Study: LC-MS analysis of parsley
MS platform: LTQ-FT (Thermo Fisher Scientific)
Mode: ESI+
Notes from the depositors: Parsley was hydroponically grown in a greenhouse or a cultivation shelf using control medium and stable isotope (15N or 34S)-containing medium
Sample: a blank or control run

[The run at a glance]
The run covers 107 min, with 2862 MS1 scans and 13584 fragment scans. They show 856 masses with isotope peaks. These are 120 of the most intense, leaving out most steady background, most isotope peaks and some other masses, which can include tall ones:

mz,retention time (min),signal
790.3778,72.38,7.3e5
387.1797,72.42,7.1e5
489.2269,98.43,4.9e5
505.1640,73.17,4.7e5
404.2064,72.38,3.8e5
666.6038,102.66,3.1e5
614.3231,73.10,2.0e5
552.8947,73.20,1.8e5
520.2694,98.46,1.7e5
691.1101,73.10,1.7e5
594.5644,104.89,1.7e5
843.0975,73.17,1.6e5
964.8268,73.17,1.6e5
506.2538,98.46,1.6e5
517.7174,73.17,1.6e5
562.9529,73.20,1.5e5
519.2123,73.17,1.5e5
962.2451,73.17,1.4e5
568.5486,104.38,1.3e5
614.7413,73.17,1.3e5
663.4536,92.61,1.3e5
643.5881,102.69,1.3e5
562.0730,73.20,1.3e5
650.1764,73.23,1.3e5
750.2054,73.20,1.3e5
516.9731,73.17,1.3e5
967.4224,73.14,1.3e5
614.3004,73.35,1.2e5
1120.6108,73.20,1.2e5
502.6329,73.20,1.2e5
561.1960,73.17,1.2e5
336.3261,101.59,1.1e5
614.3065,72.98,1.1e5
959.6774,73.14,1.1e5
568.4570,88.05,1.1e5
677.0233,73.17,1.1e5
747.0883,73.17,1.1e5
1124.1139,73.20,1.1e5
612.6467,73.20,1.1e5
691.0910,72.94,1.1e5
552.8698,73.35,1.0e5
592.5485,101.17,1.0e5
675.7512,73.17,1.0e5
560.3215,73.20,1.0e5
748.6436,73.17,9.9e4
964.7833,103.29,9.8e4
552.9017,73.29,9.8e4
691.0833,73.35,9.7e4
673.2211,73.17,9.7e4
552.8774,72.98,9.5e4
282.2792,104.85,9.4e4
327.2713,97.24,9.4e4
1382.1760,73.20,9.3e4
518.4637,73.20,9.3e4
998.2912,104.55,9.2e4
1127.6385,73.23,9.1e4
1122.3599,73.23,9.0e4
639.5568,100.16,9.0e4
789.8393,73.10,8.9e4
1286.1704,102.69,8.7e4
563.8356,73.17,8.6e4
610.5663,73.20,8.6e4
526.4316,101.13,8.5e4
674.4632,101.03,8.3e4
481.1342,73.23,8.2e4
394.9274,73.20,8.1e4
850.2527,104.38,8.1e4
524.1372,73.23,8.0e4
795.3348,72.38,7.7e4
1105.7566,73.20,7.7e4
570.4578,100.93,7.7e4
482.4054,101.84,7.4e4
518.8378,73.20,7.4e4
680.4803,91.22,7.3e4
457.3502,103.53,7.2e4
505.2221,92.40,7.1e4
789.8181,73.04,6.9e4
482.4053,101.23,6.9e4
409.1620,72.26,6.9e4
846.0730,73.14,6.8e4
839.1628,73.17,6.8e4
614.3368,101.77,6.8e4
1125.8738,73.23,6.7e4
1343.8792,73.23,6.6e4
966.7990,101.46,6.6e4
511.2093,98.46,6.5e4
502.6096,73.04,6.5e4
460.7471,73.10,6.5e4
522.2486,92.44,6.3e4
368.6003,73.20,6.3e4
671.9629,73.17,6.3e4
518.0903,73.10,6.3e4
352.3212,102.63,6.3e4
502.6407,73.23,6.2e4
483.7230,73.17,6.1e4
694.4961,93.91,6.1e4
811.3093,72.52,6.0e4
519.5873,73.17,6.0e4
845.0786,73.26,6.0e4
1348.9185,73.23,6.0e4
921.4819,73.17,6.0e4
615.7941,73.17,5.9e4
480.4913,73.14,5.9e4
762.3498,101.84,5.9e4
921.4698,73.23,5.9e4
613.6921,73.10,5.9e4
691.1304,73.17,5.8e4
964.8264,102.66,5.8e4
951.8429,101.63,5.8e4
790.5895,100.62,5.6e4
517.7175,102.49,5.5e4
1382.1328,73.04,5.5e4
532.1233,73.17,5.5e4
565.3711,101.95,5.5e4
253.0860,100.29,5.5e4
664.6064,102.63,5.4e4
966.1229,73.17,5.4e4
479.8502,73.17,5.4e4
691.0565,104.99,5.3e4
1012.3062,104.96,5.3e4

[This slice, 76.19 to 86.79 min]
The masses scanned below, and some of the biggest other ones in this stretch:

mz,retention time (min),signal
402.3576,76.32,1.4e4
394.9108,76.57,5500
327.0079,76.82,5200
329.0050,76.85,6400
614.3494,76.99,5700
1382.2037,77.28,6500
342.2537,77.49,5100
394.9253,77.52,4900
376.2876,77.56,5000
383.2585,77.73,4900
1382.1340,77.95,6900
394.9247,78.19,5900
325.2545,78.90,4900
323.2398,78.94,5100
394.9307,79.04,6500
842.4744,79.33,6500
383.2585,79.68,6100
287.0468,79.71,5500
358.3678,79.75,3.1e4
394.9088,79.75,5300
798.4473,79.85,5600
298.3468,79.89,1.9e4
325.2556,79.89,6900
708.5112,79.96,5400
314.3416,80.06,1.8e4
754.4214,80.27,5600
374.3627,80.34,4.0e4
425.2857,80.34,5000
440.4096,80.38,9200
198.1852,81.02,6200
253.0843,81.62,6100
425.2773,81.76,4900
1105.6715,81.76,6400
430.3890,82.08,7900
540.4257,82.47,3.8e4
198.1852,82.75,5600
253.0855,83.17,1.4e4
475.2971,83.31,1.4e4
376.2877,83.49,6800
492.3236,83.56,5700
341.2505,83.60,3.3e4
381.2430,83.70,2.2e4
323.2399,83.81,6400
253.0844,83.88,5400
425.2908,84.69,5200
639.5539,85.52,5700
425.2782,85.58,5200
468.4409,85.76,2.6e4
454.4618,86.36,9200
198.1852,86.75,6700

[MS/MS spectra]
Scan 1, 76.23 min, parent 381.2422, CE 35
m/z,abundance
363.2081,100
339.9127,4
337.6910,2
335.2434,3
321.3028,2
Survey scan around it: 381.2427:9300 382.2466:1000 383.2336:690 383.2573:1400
Formula: undetermined. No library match.

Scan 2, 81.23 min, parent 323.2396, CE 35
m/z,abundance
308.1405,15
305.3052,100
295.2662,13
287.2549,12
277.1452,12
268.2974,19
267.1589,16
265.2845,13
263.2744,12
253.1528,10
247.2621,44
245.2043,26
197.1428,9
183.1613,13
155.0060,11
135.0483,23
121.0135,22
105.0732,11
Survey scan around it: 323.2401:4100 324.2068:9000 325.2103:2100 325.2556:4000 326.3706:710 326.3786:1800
Formula: undetermined. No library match.

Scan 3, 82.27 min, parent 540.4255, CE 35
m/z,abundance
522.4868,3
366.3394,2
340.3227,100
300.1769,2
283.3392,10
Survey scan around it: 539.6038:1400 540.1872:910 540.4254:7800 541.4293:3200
Tentative composition C31H58NO6+.

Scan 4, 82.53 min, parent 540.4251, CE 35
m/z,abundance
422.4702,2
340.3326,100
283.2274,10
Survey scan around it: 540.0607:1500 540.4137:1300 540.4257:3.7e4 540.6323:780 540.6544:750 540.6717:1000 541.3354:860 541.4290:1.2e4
Candidate ion formulas, none certain: C31H58NO6+ 0.79. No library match.

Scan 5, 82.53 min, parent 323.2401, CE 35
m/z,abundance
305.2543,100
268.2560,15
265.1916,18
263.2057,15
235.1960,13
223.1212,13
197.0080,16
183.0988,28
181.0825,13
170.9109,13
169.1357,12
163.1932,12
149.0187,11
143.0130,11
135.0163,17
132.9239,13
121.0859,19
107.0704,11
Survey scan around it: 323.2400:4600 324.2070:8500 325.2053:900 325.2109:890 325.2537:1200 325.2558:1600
Small ions: 121.0859 C5H13O3+, 107.0704 C4H11O3+. Formula: undetermined. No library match.

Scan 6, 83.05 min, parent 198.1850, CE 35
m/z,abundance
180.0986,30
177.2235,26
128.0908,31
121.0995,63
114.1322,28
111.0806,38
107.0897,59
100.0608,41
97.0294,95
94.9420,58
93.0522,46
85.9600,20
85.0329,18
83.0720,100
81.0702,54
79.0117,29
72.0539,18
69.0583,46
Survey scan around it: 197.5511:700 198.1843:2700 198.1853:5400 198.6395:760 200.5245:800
Tentative composition C12H24NO+. Much of the strong signal is not assigned to this ion.

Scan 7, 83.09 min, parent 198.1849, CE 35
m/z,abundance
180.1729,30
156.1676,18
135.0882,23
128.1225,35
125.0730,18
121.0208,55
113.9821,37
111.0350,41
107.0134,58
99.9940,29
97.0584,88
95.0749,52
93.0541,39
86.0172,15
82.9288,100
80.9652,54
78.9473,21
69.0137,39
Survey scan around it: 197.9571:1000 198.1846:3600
Tentative composition C12H24NO+. Much of the strong signal is not assigned to this ion.

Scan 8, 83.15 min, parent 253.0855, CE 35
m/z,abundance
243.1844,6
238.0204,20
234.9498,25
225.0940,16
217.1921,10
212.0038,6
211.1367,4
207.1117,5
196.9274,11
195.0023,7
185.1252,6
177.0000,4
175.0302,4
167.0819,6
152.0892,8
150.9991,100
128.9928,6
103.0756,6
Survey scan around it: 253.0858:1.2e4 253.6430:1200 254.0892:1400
Small ions: 103.0756 C5H11O2+. Formula: undetermined. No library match.

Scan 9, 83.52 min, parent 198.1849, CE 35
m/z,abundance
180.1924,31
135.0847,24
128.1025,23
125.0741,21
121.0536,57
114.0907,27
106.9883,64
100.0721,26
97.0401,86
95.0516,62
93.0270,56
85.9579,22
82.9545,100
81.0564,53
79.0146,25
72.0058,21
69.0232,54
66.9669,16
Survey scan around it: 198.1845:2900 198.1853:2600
Tentative composition C12H24NO+. Much of the strong signal is not assigned to this ion.

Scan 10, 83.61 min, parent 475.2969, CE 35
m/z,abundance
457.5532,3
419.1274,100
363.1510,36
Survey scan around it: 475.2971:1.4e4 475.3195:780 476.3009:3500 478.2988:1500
Tentative composition C28H44O4P+. A better scan would help confirm this. Much of the strong signal is not assigned to this ion.

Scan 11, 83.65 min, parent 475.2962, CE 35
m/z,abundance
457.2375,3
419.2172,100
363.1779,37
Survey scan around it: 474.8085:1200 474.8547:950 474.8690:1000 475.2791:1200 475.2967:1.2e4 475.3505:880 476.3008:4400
Tentative composition C28H44O4P+. A better scan would help confirm this. Much of the strong signal is not assigned to this ion.

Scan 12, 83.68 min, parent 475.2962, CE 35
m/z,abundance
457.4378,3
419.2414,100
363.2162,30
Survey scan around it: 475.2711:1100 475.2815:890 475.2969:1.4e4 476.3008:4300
Likely formula C28H43O4P ([M+H]+, ion C28H44O4P+). Much of the strong signal is not assigned to this ion.

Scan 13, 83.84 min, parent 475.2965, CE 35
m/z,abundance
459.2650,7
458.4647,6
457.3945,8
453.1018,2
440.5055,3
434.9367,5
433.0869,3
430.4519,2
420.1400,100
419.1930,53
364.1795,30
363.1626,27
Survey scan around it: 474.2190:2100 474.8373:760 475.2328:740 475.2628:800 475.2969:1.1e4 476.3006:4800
Tentative composition C28H44O4P+. A better scan would help confirm this. Much of the strong signal is not assigned to this ion.

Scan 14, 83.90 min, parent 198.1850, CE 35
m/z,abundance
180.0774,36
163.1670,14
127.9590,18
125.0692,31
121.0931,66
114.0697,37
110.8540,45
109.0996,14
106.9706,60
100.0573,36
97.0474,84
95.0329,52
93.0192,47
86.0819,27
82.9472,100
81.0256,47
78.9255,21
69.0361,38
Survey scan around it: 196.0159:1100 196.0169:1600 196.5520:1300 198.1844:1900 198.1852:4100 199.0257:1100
Tentative composition C12H24NO+. A better scan would help confirm this. Much of the strong signal is not assigned to this ion.

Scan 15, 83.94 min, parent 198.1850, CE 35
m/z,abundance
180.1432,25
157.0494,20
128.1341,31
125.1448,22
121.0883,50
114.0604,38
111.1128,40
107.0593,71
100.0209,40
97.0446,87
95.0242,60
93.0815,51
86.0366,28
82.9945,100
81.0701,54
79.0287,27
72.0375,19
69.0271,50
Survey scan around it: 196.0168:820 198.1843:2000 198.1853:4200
Tentative composition C12H24NO+. Much of the strong signal is not assigned to this ion.

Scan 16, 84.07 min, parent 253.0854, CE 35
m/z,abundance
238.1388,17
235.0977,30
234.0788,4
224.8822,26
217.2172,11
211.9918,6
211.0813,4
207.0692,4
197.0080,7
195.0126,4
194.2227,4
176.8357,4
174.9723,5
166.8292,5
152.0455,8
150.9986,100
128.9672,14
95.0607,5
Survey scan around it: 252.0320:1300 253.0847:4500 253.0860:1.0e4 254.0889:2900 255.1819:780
Small ions: 95.0607 C5H7N2+. Formula: undetermined. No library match.

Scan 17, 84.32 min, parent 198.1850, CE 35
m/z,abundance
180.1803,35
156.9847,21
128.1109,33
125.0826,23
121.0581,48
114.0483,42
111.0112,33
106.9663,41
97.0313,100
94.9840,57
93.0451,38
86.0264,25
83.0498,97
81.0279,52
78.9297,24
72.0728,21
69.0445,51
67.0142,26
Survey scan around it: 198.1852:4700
Tentative composition C12H24NO+. Much of the strong signal is not assigned to this ion.

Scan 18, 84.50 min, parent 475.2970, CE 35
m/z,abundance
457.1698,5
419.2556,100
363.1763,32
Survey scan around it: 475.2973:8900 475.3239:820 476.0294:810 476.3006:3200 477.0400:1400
Tentative composition C28H44O4P+. Much of the strong signal is not assigned to this ion.

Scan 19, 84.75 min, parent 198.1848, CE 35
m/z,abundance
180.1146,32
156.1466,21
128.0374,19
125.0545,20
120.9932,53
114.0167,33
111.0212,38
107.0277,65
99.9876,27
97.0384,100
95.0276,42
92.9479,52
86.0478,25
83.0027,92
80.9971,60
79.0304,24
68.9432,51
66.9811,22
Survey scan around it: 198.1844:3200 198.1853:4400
Formula: undetermined. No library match.

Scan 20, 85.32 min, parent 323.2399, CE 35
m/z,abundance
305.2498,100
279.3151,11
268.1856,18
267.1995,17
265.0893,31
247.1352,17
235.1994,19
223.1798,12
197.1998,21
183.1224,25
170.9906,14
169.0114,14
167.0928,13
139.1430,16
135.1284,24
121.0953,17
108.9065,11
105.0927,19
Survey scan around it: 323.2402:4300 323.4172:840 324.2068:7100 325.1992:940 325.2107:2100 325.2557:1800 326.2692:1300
Formula: undetermined. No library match.

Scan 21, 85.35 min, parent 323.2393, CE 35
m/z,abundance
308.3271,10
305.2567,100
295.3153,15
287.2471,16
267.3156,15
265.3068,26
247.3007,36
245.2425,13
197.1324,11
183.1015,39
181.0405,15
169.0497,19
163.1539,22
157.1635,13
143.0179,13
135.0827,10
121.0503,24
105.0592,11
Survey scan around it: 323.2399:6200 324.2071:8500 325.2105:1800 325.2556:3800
Formula: undetermined. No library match.

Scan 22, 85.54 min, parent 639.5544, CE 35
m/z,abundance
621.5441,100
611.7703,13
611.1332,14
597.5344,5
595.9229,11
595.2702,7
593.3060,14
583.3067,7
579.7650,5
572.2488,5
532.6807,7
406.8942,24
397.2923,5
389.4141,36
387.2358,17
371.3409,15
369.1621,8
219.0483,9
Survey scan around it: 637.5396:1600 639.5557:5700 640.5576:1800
Tentative composition C39H75O6+.
Peak assignments:
- 621.5441 C39H73O5+ loss of H2O
- 389.4141 C28H53+

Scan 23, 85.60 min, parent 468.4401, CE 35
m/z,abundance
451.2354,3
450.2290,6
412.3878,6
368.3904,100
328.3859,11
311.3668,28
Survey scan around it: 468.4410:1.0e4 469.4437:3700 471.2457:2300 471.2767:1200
Candidate ion formulas, none certain: C29H58NO3+ 0.84. The first would be C29H57NO3 as [M+H]+. Assuming C29H58NO3+: peaks explained: 368.3904 C24H50NO+, 311.3668 C22H47+. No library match.

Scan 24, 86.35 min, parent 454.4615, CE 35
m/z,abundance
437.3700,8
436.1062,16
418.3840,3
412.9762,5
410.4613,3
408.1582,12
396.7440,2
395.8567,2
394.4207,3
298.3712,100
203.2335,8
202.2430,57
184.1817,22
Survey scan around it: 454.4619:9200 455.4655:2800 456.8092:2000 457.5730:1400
Tentative composition C29H60NO2+. Much of the strong signal is not assigned to this ion.

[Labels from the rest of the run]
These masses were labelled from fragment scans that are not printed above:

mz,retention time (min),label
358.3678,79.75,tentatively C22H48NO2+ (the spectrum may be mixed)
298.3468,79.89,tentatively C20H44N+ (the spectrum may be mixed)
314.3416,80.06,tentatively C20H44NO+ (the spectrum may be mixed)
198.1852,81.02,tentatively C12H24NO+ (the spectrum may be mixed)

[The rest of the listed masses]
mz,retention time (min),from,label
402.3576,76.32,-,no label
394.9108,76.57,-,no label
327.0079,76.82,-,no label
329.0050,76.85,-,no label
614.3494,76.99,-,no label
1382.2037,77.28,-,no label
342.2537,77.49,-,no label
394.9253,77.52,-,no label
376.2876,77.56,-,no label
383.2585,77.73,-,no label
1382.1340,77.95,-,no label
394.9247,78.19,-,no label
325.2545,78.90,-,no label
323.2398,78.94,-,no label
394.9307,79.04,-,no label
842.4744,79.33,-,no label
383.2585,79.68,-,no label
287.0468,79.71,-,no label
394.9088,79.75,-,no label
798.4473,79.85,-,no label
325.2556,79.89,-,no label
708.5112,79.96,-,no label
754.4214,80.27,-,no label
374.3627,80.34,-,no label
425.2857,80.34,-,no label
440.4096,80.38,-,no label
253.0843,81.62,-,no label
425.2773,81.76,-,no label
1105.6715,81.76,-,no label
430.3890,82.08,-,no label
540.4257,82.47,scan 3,tentatively C31H58NO6+
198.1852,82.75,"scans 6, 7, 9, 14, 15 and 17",tentatively C12H24NO+ (the spectrum may be mixed)
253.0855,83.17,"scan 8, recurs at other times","no label (perhaps background, or a peak's tail)"
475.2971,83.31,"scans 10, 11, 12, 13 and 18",probably C28H43O4P [M+H]+ (the spectrum may be mixed)
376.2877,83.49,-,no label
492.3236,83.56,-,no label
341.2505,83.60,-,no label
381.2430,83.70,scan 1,no label
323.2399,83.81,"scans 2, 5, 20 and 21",no label
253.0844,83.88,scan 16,no label
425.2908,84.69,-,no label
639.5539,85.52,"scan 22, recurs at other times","tentatively C39H75O6+ (perhaps background, or a peak's tail)"
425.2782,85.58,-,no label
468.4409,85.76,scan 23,no label
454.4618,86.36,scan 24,tentatively C29H60NO2+ (the spectrum may be mixed)
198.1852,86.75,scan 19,no label